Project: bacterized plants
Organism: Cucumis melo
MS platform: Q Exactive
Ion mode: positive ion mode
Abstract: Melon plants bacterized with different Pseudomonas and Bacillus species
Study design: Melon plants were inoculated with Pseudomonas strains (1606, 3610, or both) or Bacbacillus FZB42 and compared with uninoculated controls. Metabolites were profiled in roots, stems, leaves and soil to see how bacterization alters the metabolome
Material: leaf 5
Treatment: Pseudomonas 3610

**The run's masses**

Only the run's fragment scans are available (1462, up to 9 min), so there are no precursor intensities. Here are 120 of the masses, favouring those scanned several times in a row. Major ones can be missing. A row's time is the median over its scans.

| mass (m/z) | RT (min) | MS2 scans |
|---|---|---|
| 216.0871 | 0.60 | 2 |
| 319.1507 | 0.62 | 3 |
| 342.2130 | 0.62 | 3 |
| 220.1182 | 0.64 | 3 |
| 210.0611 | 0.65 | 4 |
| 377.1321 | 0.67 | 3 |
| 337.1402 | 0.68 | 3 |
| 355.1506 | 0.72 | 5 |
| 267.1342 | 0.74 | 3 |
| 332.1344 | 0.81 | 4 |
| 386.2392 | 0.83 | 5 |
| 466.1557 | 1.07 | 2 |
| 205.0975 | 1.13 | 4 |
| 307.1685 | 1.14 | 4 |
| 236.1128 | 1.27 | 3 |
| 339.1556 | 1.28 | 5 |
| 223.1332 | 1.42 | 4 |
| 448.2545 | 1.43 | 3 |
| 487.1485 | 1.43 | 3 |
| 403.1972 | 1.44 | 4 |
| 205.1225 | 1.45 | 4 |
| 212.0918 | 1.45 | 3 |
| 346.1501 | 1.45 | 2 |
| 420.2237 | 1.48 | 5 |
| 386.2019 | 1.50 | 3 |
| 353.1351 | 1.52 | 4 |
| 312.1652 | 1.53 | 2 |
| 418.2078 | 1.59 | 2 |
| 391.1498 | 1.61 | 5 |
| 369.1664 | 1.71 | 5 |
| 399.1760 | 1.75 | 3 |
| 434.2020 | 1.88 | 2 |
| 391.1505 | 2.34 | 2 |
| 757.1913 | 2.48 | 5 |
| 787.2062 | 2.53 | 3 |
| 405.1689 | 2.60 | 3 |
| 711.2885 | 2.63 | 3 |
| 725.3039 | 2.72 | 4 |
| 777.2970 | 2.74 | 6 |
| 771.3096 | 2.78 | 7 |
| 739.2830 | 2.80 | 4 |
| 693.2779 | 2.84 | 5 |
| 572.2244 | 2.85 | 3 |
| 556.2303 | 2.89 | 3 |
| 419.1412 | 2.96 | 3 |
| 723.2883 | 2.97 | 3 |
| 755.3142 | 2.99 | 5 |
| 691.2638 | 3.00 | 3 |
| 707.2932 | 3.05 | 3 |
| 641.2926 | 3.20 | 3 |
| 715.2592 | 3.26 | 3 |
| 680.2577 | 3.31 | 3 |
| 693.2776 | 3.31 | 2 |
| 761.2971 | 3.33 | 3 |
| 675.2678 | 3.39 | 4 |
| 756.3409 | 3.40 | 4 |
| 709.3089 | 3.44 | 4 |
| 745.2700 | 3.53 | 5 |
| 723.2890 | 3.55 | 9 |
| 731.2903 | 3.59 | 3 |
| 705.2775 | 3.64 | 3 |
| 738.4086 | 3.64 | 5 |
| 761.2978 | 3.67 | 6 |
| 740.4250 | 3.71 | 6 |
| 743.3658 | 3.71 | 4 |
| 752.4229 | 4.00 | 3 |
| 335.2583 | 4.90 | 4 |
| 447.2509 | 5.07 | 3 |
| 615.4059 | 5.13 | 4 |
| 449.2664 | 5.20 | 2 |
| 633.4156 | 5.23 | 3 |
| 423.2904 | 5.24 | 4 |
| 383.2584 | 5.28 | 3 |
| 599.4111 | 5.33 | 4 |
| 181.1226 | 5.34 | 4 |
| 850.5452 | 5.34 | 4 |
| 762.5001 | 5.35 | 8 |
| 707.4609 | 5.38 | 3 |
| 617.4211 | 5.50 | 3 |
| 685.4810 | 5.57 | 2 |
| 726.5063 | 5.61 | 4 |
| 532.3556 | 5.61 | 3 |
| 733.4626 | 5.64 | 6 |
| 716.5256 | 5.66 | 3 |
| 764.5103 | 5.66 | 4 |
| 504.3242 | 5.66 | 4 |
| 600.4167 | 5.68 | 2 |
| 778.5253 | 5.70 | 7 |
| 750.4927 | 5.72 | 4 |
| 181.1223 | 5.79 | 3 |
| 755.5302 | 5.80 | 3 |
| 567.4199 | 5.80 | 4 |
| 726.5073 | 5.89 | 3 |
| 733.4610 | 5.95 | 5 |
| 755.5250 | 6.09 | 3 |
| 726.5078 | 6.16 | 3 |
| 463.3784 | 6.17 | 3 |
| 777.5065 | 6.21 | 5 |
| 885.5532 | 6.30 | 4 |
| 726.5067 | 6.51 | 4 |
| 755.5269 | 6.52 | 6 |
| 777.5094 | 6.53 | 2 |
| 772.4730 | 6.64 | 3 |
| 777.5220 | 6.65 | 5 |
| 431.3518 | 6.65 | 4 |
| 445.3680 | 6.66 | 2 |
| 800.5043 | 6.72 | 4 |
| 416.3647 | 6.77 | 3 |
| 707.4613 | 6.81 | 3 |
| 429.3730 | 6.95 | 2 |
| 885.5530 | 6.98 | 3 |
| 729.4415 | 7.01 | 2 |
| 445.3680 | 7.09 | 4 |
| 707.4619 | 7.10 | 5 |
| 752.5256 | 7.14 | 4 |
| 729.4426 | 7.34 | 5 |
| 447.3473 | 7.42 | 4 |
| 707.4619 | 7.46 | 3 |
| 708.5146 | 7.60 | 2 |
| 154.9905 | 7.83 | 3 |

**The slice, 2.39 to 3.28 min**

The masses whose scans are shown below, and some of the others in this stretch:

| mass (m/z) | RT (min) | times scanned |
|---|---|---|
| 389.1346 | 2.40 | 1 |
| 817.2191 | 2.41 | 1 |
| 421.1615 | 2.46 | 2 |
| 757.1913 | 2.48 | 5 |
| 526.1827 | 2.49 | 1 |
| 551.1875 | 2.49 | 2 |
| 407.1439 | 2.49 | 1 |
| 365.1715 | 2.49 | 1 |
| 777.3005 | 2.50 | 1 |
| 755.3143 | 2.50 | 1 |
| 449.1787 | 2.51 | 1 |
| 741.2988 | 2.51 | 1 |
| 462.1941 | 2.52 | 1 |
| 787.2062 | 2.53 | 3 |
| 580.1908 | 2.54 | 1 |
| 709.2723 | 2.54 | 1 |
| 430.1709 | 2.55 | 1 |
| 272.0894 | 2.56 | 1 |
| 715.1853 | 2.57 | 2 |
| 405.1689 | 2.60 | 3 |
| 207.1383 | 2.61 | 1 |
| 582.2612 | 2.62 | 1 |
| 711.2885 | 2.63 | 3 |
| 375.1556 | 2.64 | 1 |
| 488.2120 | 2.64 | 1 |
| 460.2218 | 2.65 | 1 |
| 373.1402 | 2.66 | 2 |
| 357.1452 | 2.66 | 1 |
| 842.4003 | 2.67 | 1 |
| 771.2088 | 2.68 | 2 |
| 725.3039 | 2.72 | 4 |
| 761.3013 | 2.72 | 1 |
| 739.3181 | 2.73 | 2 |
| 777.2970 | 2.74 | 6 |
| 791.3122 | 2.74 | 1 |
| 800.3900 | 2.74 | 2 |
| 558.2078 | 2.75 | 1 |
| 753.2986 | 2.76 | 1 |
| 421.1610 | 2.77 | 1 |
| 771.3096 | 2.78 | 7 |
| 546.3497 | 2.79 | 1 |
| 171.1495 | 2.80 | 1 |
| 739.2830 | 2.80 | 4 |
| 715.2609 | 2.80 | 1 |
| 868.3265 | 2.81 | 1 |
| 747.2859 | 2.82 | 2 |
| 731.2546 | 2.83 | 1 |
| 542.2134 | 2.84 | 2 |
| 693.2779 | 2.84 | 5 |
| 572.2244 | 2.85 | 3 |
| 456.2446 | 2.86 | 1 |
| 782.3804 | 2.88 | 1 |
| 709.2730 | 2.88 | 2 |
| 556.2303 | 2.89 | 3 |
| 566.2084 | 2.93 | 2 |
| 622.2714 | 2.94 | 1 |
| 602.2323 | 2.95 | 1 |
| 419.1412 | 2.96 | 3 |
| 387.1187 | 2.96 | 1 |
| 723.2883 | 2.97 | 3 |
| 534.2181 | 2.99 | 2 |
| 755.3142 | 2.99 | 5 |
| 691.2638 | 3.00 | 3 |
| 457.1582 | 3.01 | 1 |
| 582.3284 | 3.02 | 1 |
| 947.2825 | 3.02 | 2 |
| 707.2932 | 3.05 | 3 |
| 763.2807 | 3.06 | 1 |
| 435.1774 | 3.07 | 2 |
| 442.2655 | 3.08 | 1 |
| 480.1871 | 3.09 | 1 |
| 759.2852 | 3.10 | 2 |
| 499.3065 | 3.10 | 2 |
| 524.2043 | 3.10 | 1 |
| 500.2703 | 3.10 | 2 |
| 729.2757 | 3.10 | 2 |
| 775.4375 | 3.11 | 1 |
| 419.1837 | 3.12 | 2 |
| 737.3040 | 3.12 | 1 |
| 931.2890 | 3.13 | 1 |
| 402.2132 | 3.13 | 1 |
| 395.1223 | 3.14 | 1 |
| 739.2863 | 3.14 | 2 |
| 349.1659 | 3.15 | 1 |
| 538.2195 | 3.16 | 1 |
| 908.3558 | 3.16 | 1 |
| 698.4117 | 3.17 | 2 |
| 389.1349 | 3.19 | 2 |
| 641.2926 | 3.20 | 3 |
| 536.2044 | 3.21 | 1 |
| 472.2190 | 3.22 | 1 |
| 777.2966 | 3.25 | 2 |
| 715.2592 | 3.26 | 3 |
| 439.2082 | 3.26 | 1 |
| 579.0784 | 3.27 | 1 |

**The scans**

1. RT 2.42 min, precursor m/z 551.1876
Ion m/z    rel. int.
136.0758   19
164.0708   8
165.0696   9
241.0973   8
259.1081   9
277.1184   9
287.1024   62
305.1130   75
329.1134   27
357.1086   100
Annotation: Ion C25H31N2O12+, likely [M+H]+ of C25H30N2O12; structure open. Estimated probability 0.86.
Fragment ions:
  136.0758: C8H10NO+
  164.0708: C9H10NO2+
  165.0696: C13H9+
  241.0973: C14H13N2O2+
  259.1081: C14H15N2O3+
  277.1184: C14H17N2O4+
  287.1024: C15H15N2O4+
  305.1130: C15H17N2O5+
  329.1134: C17H17N2O5+
  357.1086: C18H17N2O6+

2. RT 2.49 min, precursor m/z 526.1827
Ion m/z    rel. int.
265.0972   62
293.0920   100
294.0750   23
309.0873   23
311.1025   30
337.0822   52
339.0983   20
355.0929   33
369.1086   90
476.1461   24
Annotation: Tentative formulas, best first: C26H28N3O9+ 0.47.

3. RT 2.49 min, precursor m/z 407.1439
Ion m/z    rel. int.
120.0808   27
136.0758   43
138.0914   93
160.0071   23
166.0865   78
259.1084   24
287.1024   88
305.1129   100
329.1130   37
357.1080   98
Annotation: Best formula C20H23FN2O4S as [M+H]+; not identified further.
Fragment ions:
  120.0808: C8H10N+
  136.0758: C8H10NO+
  138.0914: C8H12NO+
  166.0865: C9H12NO2+
  305.1129: C16H18FN2OS+
  329.1130: C18H18FN2OS+
  357.1080: C19H18FN2O2S+

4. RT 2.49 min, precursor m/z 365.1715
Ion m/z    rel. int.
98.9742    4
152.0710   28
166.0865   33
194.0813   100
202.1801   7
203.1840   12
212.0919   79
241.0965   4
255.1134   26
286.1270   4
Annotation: Tentative composition C18H25N2O6+. This scan alone may not settle the call. Estimated probability 0.82.
Fragment ions:
  152.0710: C8H10NO2+
  166.0865: C9H12NO2+
  194.0813: C10H12NO3+
  212.0919: C10H14NO4+
  255.1134: C15H15N2O2+

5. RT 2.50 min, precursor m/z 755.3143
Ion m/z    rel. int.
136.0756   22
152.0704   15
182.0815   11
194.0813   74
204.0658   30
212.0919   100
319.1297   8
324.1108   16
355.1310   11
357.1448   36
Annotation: By mass alone: 152.0704 C8H10NO2+, 136.0756 C8H10NO+.

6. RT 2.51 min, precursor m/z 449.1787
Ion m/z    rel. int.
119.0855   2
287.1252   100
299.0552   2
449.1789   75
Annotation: Ion C21H30NaO9+, likely [M+Na]+ of C21H30O9; structure open. Estimated probability 0.93.
Fragment ions:
  287.1252: C15H20NaO4+
  449.1789: C21H30NaO9+ precursor

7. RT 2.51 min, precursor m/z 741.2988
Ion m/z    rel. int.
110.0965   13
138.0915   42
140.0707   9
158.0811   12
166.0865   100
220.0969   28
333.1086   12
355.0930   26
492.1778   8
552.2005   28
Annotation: Tentative composition C37H49N4O8S2+. Estimated probability 0.56.
Ranked candidates for C37H48N4O8S2 [M+H]+:
  Odevixibat, CCCCC1(CCCC)CN(c2ccccc2)c2cc(SC)c(OCC(=O)NC(C(=O)NC(CC)C(=O)O)c3ccc(O)cc3)cc2S(=O)(=O)N1, p=0.26
  none of these, p=0.74
Fragment ions:
  110.0965: C7H12N+
  138.0915: C8H12NO+
  140.0707: C7H10NO2+
  158.0811: C7H12NO3+
  166.0865: C9H12NO2+
  220.0969: C12H14NO3+

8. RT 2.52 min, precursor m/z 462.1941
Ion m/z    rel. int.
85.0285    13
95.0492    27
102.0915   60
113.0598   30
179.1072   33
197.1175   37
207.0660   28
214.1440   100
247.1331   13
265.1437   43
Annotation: By mass alone: 113.0598 C6H9O2+, 102.0915 C5H12NO+, 95.0492 C6H7O+, 85.0285 C4H5O2+.

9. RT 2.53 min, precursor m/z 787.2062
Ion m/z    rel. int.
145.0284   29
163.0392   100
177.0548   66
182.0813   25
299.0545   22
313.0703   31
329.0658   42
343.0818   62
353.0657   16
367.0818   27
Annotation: Ion C37H39O19+, likely [M+H]+ of C37H38O19; structure open. Estimated probability 0.98. Likely class: Flavonoids.
Ranked candidates for C37H38O19 [M+H]+:
  COc1cc(-c2cc(=O)c3c(O)c(C4OC(CO)C(O)C(O)C4OC4OC(COC(=O)C=Cc5ccc(O)c(O)c5)C(O)C(O)C4O)c(O)cc3o2)ccc1O (in silico), p=0.09
  COc1cc2oc(-c3ccc(O)c(O)c3)cc(=O)c2c(O)c1C1OC(CO)C(O)C(O)C1OC1OC(COC(=O)C=Cc2ccc(O)c(O)c2)C(O)C(O)C1O (in silico), p=0.06
  none of these, p=0.85
Fragment ions:
  145.0284: C9H5O2+
  163.0392: C9H7O3+
  177.0548: C10H9O3+
  299.0545: C16H11O6+
  313.0703: C17H13O6+
  329.0658: C17H13O7+
  343.0818: C18H15O7+
  353.0657: C19H13O7+
  367.0818: C20H15O7+

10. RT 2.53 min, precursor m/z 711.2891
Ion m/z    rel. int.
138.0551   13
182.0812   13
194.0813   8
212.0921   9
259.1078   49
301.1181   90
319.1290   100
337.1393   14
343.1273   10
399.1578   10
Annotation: Tentative composition C35H43N4O12+. Another ion of the same compound would help confirm this. Estimated probability 0.56.
Fragment ions:
  138.0551: C7H8NO2+
  182.0812: C9H12NO3+
  194.0813: C10H12NO3+
  212.0921: C10H14NO4+
  259.1078: C14H15N2O3+
  301.1181: C16H17N2O4+
  319.1290: C16H19N2O5+
  337.1393: C16H21N2O6+

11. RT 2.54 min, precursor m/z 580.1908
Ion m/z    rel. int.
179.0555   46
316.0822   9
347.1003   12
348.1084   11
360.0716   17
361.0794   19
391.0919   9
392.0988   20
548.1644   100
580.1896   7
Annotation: Precursor loses CH4O to 548.1644. Tentative formulas, best first: C27H31N3NaO10+ 0.42.

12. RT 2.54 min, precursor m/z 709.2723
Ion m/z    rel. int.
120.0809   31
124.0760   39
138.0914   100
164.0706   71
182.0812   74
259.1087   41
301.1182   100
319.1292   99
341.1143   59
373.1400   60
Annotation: Tentative composition C35H41N4O12+. Estimated probability 0.56.
Fragment ions:
  120.0809: C8H10N+
  124.0760: C7H10NO+
  138.0914: C8H12NO+
  164.0706: C9H10NO2+
  182.0812: C9H12NO3+
  259.1087: C14H15N2O3+
  301.1182: C16H17N2O4+
  319.1292: C16H19N2O5+
  341.1143: C18H17N2O5+
  373.1400: C19H21N2O6+

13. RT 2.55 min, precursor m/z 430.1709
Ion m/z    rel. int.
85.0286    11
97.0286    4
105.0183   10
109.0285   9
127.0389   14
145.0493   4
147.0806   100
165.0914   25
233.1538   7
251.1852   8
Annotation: Ion C19H28NO10+, likely [M+NH4]+ of C19H24O10; structure open. Estimated probability 0.96.
Fragment ions:
  85.0286: C4H5O2+
  97.0286: C5H5O2+
  105.0183: C3H5O4+
  109.0285: C6H5O2+
  127.0389: C6H7O3+
  147.0806: C10H11O+
  165.0914: C10H13O2+
  233.1538: C15H21O2+

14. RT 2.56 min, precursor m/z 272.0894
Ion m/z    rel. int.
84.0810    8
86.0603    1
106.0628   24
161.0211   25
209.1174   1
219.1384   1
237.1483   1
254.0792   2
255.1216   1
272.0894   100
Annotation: Ion C13H15NNaO4+, likely [M+Na]+ of C13H15NO4; structure open. Estimated probability 0.78.
Ranked candidates for C13H15NO4 [M+Na]+:
  1-(3-hydroxybenzoyl)piperidine-2-carboxylic acid, O=C(O)C1CCCCN1C(=O)c1cccc(O)c1, p=0.17
  none of these, p=0.83
Fragment ions:
  84.0810: C5H10N+
  106.0628: C5H9NNa+
  161.0211: C7H6NaO3+
  254.0792: C13H13NNaO3+
  272.0894: C13H15NNaO4+ precursor

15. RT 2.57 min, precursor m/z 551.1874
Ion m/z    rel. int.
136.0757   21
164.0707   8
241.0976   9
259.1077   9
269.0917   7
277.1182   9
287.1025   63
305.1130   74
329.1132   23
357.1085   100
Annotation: Ion C25H31N2O12+, likely [M+H]+ of C25H30N2O12; structure open. Estimated probability 0.86.
Fragment ions:
  136.0757: C8H10NO+
  164.0707: C9H10NO2+
  241.0976: C14H13N2O2+
  259.1077: C14H15N2O3+
  269.0917: C15H13N2O3+
  277.1182: C14H17N2O4+
  287.1025: C15H15N2O4+
  305.1130: C15H17N2O5+
  329.1132: C17H17N2O5+
  357.1085: C18H17N2O6+

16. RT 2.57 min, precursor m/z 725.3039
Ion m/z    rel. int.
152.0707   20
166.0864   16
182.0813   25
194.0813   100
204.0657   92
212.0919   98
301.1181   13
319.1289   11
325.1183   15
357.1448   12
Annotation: By mass alone: 166.0864 C9H12NO2+, 152.0707 C8H10NO2+. Tentative formulas, best first: C36H45N4O12+ 0.15.

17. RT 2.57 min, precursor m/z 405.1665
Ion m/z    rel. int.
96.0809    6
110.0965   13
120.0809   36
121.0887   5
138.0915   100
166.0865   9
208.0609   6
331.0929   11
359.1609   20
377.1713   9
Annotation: Formula C20H24N2O7 ([M+H]+), rings plus double bonds: 10. No structure assigned.
Fragment ions:
  96.0809: C6H10N+
  110.0965: C7H12N+
  120.0809: C8H10N+
  138.0915: C8H12NO+
  166.0865: C9H12NO2+
  208.0609: C10H10NO4+
  331.0929: C16H15N2O6+
  359.1609: C19H23N2O5+
  377.1713: C19H25N2O6+

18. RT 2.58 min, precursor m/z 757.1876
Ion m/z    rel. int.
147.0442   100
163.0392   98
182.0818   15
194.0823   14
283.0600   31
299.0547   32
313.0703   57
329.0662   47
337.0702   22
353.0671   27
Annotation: Unassigned.

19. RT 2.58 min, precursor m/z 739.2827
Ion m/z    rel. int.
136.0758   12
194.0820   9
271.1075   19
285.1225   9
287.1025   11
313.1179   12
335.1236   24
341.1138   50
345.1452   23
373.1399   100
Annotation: By mass alone: 136.0758 C8H10NO+.

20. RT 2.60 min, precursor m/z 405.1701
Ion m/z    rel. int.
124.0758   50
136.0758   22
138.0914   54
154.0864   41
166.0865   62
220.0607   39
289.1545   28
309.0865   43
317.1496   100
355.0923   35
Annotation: By mass alone: 166.0865 C9H12NO2+, 154.0864 C8H12NO2+, 138.0914 C8H12NO+, 136.0758 C8H10NO+, 124.0758 C7H10NO+.

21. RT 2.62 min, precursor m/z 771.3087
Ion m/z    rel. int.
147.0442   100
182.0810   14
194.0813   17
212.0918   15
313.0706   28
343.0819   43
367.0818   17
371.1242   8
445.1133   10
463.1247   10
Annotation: Not annotated.

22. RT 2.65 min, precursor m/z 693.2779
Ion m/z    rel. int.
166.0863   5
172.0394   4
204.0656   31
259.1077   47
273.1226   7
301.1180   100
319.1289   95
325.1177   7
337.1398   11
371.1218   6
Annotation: Ion C35H41N4O11+, likely [M+H]+ of C35H40N4O11; structure open. Estimated probability 0.71.
Fragment ions:
  166.0863: C9H12NO2+
  172.0394: C10H6NO2+
  204.0656: C11H10NO3+
  259.1077: C14H15N2O3+
  301.1180: C16H17N2O4+
  319.1289: C16H19N2O5+
  325.1177: C18H17N2O4+
  337.1398: C16H21N2O6+

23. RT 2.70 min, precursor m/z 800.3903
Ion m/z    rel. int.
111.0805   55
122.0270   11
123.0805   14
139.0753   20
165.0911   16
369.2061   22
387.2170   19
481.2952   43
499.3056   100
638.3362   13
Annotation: Ion C39H62NO14S+, likely [M+H]+ of C39H61NO14S; structure open. Estimated probability 0.76.
Ranked candidates for C39H61NO14S [M+H]+:
  CC1(C)C(=O)C(OC2OC(CO)C(O)C(O)C2O)CC2C1=CCC1C2(C)C(=O)CC2(C)C(C(C)(O)C(=O)CC(SCC(N)C(=O)O)C(C)(C)O)C(O)CC12C (in silico), p=0.14
  none of these, p=0.86
Fragment ions:
  111.0805: C7H11O+
  122.0270: C3H8NO2S+
  123.0805: C8H11O+
  139.0753: C8H11O2+
  165.0911: C10H13O2+
  369.2061: C23H29O4+
  387.2170: C23H31O5+
  481.2952: C30H41O5+
  499.3056: C30H43O6+
  638.3362: C33H52NO9S+

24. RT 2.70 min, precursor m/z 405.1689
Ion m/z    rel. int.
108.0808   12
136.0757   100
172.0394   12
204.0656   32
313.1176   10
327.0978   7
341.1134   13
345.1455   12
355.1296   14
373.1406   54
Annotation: By mass alone: 136.0757 C8H10NO+, 108.0808 C7H10N+.

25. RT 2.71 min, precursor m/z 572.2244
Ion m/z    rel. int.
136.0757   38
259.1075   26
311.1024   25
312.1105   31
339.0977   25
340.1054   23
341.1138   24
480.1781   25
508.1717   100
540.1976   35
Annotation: Precursor loses CH4O to 540.1976. By mass alone: 136.0757 C8H10NO+. Tentative formulas, best first: C28H34N3O10+ 0.28.

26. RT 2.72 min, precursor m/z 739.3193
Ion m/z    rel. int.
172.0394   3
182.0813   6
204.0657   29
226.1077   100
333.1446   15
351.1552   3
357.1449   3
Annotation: Tentative formulas, best first: C37H47N4O12+ 0.15.

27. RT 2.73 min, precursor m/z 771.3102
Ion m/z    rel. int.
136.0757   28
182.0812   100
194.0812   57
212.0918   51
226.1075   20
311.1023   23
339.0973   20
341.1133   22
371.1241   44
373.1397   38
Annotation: By mass alone: 136.0757 C8H10NO+.

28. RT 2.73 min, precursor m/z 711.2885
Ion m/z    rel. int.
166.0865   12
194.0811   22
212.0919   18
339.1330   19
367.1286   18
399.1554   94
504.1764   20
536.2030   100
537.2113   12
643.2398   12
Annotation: Tentative composition C35H43N4O12+. Another ion of the same compound would help confirm this. Estimated probability 0.69.
Fragment ions:
  166.0865: C9H12NO2+
  194.0811: C10H12NO3+
  212.0919: C10H14NO4+
  367.1286: C20H19N2O5+
  399.1554: C21H23N2O6+
  504.1764: C27H26N3O7+
  536.2030: C28H30N3O8+
  643.2398: C34H35N4O9+

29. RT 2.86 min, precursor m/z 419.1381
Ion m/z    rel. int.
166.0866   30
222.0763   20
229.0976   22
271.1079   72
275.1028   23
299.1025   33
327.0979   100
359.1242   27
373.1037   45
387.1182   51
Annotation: By mass alone: 166.0866 C9H12NO2+.

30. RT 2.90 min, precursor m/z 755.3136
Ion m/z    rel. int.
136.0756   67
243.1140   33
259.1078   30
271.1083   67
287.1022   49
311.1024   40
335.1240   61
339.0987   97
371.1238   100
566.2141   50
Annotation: By mass alone: 136.0756 C8H10NO+.

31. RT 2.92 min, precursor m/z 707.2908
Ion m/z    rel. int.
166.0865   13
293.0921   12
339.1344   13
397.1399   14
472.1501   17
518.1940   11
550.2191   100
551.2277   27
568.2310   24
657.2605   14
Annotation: Ion C36H43N4O11+, likely [M+H]+ of C36H42N4O11; structure open. Estimated probability 0.74.
Fragment ions:
  166.0865: C9H12NO2+
  293.0921: C17H13N2O3+
  339.1344: C19H19N2O4+
  397.1399: C21H21N2O6+
  472.1501: C26H22N3O6+
  550.2191: C29H32N3O8+
  551.2277: C31H35O9+

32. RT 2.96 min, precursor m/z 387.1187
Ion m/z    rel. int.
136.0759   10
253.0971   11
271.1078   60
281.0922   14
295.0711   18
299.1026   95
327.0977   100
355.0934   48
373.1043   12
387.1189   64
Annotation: Precursor loses CH4O to 355.0934, C2H4O2 to 327.0977. Tentative formulas, best first: C19H19N2O7+ 0.89. The first would be C19H18N2O7 as [M+H]+. If C19H19N2O7+: assigned product ions: 373.1043 C18H17N2O7+, 355.0934 C18H15N2O6+, 327.0977 C17H15N2O5+, 299.1026 C16H15N2O4+, 295.0711 C16H11N2O4+, 281.0922 C16H13N2O3+, 271.1078 C15H15N2O3+, 253.0971 C15H13N2O2+, 136.0759 C8H10NO+. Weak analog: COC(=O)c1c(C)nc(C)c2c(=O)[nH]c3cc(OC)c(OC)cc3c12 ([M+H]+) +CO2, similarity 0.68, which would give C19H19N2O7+.

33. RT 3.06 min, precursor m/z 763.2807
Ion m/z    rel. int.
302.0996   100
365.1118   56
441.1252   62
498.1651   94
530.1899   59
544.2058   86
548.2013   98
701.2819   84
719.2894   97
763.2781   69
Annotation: Tentative composition C36H44N4NaO13+. Another ion of the same compound would help confirm this. Estimated probability 0.71.
Fragment ions:
  302.0996: C14H17NNaO5+
  365.1118: C18H18N2NaO5+
  441.1252: C17H21N4O10+
  530.1899: C27H29N3NaO7+
  544.2058: C28H31N3NaO7+
  548.2013: C27H31N3NaO8+
  701.2819: C35H42N4NaO10+
  719.2894: C35H44N4NaO11+
  763.2781: C36H44N4NaO13+ precursor

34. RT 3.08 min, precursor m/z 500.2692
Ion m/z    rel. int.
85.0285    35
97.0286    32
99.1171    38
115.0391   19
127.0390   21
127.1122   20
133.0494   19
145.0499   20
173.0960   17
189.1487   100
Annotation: Ion C21H42NO12+, likely [M+NH4]+ of C21H38O12; structure open. This scan alone may not settle the call. Estimated probability 0.81.
Fragment ions:
  85.0285: C4H5O2+
  97.0286: C5H5O2+
  99.1171: C7H15+
  115.0391: C5H7O3+
  127.0390: C6H7O3+
  127.1122: C8H15O+
  133.0494: C5H9O4+
  145.0499: C6H9O4+
  173.0960: C12H13O+
  189.1487: C10H21O3+

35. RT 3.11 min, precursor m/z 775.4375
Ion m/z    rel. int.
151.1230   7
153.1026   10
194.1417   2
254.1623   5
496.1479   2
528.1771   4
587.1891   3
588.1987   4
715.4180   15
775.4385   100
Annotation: By mass alone: 153.1026 C8H13N2O+, 151.1230 C9H15N2+.

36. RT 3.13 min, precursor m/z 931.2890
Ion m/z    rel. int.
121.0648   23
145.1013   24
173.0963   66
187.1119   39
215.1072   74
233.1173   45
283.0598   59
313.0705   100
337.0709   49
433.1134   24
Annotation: By mass alone: 145.1013 C11H13+, 121.0648 C8H9O+.

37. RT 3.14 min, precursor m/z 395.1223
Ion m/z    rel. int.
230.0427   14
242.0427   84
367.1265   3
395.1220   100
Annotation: Ion C19H20N2NaO6+, likely [M+Na]+ of C19H20N2O6; structure open. Another ion of the same compound would help confirm this. Estimated probability 0.79.
Fragment ions:
  230.0427: C10H9NNaO4+
  242.0427: C11H9NNaO4+
  395.1220: C19H20N2NaO6+ precursor

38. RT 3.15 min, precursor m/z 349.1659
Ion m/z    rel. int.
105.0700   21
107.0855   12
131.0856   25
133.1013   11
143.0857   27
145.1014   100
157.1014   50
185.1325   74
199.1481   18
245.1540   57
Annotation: Tentative composition C19H25O6+. Estimated probability 0.51.
Fragment ions:
  105.0700: C8H9+
  107.0855: C8H11+
  131.0856: C10H11+
  133.1013: C10H13+
  143.0857: C11H11+
  145.1014: C11H13+
  157.1014: C12H13+
  185.1325: C14H17+
  199.1481: C15H19+
  245.1540: C16H21O2+

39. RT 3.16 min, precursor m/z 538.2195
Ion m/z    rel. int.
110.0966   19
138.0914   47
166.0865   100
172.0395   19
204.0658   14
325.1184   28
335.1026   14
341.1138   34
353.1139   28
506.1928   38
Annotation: Ion C28H32N3O8+, likely [M+H]+ of C28H31N3O8; structure open. Estimated probability 0.82.
Fragment ions:
  110.0966: C7H12N+
  138.0914: C8H12NO+
  166.0865: C9H12NO2+
  172.0395: C10H6NO2+
  204.0658: C11H10NO3+
  325.1184: C18H17N2O4+
  335.1026: C19H15N2O4+
  341.1138: C18H17N2O5+
  353.1139: C19H17N2O5+
  506.1928: C27H28N3O7+

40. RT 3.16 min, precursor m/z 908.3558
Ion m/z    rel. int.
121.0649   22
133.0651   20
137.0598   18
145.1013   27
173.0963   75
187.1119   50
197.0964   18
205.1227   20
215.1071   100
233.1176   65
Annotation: By mass alone: 145.1013 C11H13+, 137.0598 C8H9O2+, 121.0649 C8H9O+.

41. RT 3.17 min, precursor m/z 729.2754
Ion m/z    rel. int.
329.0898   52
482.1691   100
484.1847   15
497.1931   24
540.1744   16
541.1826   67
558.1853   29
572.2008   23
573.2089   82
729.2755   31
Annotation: This mass peaks at the same time as that of scan 31, and together they fit one molecule, C36H42N4O11, as [M+H]+ there and [M+Na]+ here. That would make the ion C36H42N4NaO11+.
Fragment ions:
  329.0898: C18H14N2NaO3+
  482.1691: C26H25N3NaO5+
  484.1847: C26H27N3NaO5+
  540.1744: C28H27N3NaO7+
  558.1853: C28H29N3NaO8+
  572.2008: C29H31N3NaO8+
  729.2755: C36H42N4NaO11+ precursor

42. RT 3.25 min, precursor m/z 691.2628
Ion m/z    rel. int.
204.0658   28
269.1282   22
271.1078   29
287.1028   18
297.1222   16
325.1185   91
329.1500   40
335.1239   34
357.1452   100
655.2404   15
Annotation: Tentative composition C35H39N4O11+. Another ion of the same compound would help confirm this. Estimated probability 0.68.
Fragment ions:
  204.0658: C11H10NO3+
  269.1282: C16H17N2O2+
  271.1078: C15H15N2O3+
  287.1028: C15H15N2O4+
  325.1185: C18H17N2O4+
  329.1500: C18H21N2O4+
  335.1239: C16H19N2O6+
  357.1452: C19H21N2O5+
  655.2404: C35H35N4O9+

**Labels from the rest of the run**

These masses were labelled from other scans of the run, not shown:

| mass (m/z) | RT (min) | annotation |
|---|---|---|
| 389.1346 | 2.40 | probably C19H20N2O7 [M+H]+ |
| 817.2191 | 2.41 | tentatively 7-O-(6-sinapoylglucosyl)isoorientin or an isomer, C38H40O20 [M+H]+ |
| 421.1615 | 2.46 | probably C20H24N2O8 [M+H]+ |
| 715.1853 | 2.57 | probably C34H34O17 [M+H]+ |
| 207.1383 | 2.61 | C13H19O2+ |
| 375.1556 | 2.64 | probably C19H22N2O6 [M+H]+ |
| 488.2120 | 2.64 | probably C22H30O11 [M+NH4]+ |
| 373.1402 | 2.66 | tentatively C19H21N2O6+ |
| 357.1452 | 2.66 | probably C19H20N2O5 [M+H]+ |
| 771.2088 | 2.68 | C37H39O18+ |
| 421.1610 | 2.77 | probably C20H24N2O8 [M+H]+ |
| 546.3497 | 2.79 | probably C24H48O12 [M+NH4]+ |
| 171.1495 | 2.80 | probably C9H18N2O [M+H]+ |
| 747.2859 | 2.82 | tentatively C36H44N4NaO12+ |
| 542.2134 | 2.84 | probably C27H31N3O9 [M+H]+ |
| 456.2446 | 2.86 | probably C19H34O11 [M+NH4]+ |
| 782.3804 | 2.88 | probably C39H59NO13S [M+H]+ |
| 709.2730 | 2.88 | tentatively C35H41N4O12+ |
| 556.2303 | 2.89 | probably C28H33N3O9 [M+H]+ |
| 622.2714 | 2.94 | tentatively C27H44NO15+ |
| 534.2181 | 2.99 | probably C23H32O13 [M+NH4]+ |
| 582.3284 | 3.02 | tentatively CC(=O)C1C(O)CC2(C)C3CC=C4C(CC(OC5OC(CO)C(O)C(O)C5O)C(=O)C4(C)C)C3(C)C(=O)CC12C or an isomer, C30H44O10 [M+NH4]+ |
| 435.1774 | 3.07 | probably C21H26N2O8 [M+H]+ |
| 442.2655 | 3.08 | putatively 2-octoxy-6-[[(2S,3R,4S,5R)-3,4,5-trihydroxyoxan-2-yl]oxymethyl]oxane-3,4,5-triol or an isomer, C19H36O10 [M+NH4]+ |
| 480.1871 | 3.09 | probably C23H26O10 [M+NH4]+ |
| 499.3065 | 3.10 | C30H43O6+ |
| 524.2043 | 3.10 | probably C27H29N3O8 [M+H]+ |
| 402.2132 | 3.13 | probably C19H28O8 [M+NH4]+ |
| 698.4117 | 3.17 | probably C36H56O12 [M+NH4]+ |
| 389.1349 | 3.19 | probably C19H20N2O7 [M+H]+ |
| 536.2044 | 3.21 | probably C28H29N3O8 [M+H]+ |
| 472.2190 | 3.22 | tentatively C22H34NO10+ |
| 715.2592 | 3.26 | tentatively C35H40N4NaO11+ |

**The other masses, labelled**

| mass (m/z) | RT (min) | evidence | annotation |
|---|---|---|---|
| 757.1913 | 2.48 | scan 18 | unknown |
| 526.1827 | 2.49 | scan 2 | unknown |
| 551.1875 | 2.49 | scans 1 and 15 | probably C25H30N2O12 [M+H]+ |
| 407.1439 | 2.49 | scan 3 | probably C20H23FN2O4S [M+H]+ |
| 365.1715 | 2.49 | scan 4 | tentatively C18H25N2O6+ |
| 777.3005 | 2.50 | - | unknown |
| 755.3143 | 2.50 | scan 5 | unknown |
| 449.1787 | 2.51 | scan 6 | probably C21H30O9 [M+Na]+ |
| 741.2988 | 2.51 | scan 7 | tentatively C37H49N4O8S2+ |
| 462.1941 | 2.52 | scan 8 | unknown |
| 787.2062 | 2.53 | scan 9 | probably C37H38O19 [M+H]+ |
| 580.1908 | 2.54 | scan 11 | unknown |
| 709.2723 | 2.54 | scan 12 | tentatively C35H41N4O12+ |
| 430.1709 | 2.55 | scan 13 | probably C19H24O10 [M+NH4]+ |
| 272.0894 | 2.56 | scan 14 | probably C13H15NO4 [M+Na]+ |
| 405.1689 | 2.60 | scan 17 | probably C20H24N2O7 [M+H]+ |
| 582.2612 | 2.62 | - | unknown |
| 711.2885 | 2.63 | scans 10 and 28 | tentatively C35H43N4O12+ |
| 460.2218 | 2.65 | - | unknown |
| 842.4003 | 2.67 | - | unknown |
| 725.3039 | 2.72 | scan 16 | unknown |
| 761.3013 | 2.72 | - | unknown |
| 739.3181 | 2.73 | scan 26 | unknown |
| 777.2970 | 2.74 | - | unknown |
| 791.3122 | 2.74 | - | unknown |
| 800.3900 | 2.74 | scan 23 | probably C39H61NO14S [M+H]+ |
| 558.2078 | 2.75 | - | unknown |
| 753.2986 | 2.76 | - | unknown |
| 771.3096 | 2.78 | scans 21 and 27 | unknown |
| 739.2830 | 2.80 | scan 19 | unknown |
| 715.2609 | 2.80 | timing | probably [M+Na]+ of the molecule that gives 693.2779 (C35H40N4O11) |
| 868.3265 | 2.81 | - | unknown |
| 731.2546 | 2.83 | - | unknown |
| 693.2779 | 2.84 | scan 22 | probably C35H40N4O11 [M+H]+ |
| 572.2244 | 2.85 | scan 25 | unknown |
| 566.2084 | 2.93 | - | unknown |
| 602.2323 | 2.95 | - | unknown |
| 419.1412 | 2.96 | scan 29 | unknown |
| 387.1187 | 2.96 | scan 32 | unknown |
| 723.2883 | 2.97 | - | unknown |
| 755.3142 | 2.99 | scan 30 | unknown |
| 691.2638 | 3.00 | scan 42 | tentatively C35H39N4O11+ |
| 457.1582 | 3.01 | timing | probably [M+Na]+ of the molecule that gives 435.1774 (C21H26N2O8) |
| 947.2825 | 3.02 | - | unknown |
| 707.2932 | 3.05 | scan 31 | probably C36H42N4O11 [M+H]+ |
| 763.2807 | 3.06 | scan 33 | tentatively C36H44N4NaO13+ |
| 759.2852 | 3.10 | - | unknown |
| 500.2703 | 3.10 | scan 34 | probably C21H38O12 [M+NH4]+ |
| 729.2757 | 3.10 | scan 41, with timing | probably [M+Na]+ of the molecule that gives 707.2932 (C36H42N4O11) |
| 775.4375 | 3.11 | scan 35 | unknown |
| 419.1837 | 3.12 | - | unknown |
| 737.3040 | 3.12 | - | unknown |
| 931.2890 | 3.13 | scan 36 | unknown |
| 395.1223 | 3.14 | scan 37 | probably C19H20N2O6 [M+Na]+ |
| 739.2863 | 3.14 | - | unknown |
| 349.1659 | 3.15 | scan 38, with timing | probably [M+H-2H2O]+ of the molecule that gives 402.2132 (C19H28O8) |
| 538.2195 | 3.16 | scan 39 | probably C28H31N3O8 [M+H]+ |
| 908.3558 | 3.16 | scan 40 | unknown |
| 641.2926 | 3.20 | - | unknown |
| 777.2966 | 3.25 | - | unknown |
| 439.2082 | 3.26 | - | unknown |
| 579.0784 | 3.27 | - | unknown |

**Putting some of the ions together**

- At 2.84 min, 2 masses probably come from one molecule, C35H40N4O11: 693.2779 [M+H]+ and 715.2609 [M+Na]+.
- At 3.05 min, 2 masses probably come from one molecule, C36H42N4O11: 707.2932 [M+H]+ and 729.2757 [M+Na]+.
- At 3.07 min, 2 masses probably come from one molecule, C21H26N2O8: 435.1774 [M+H]+ and 457.1582 [M+Na]+.
- At 3.13 min, 2 masses probably come from one molecule, C19H28O8: 402.2132 [M+NH4]+ and 349.1659 [M+H-2H2O]+.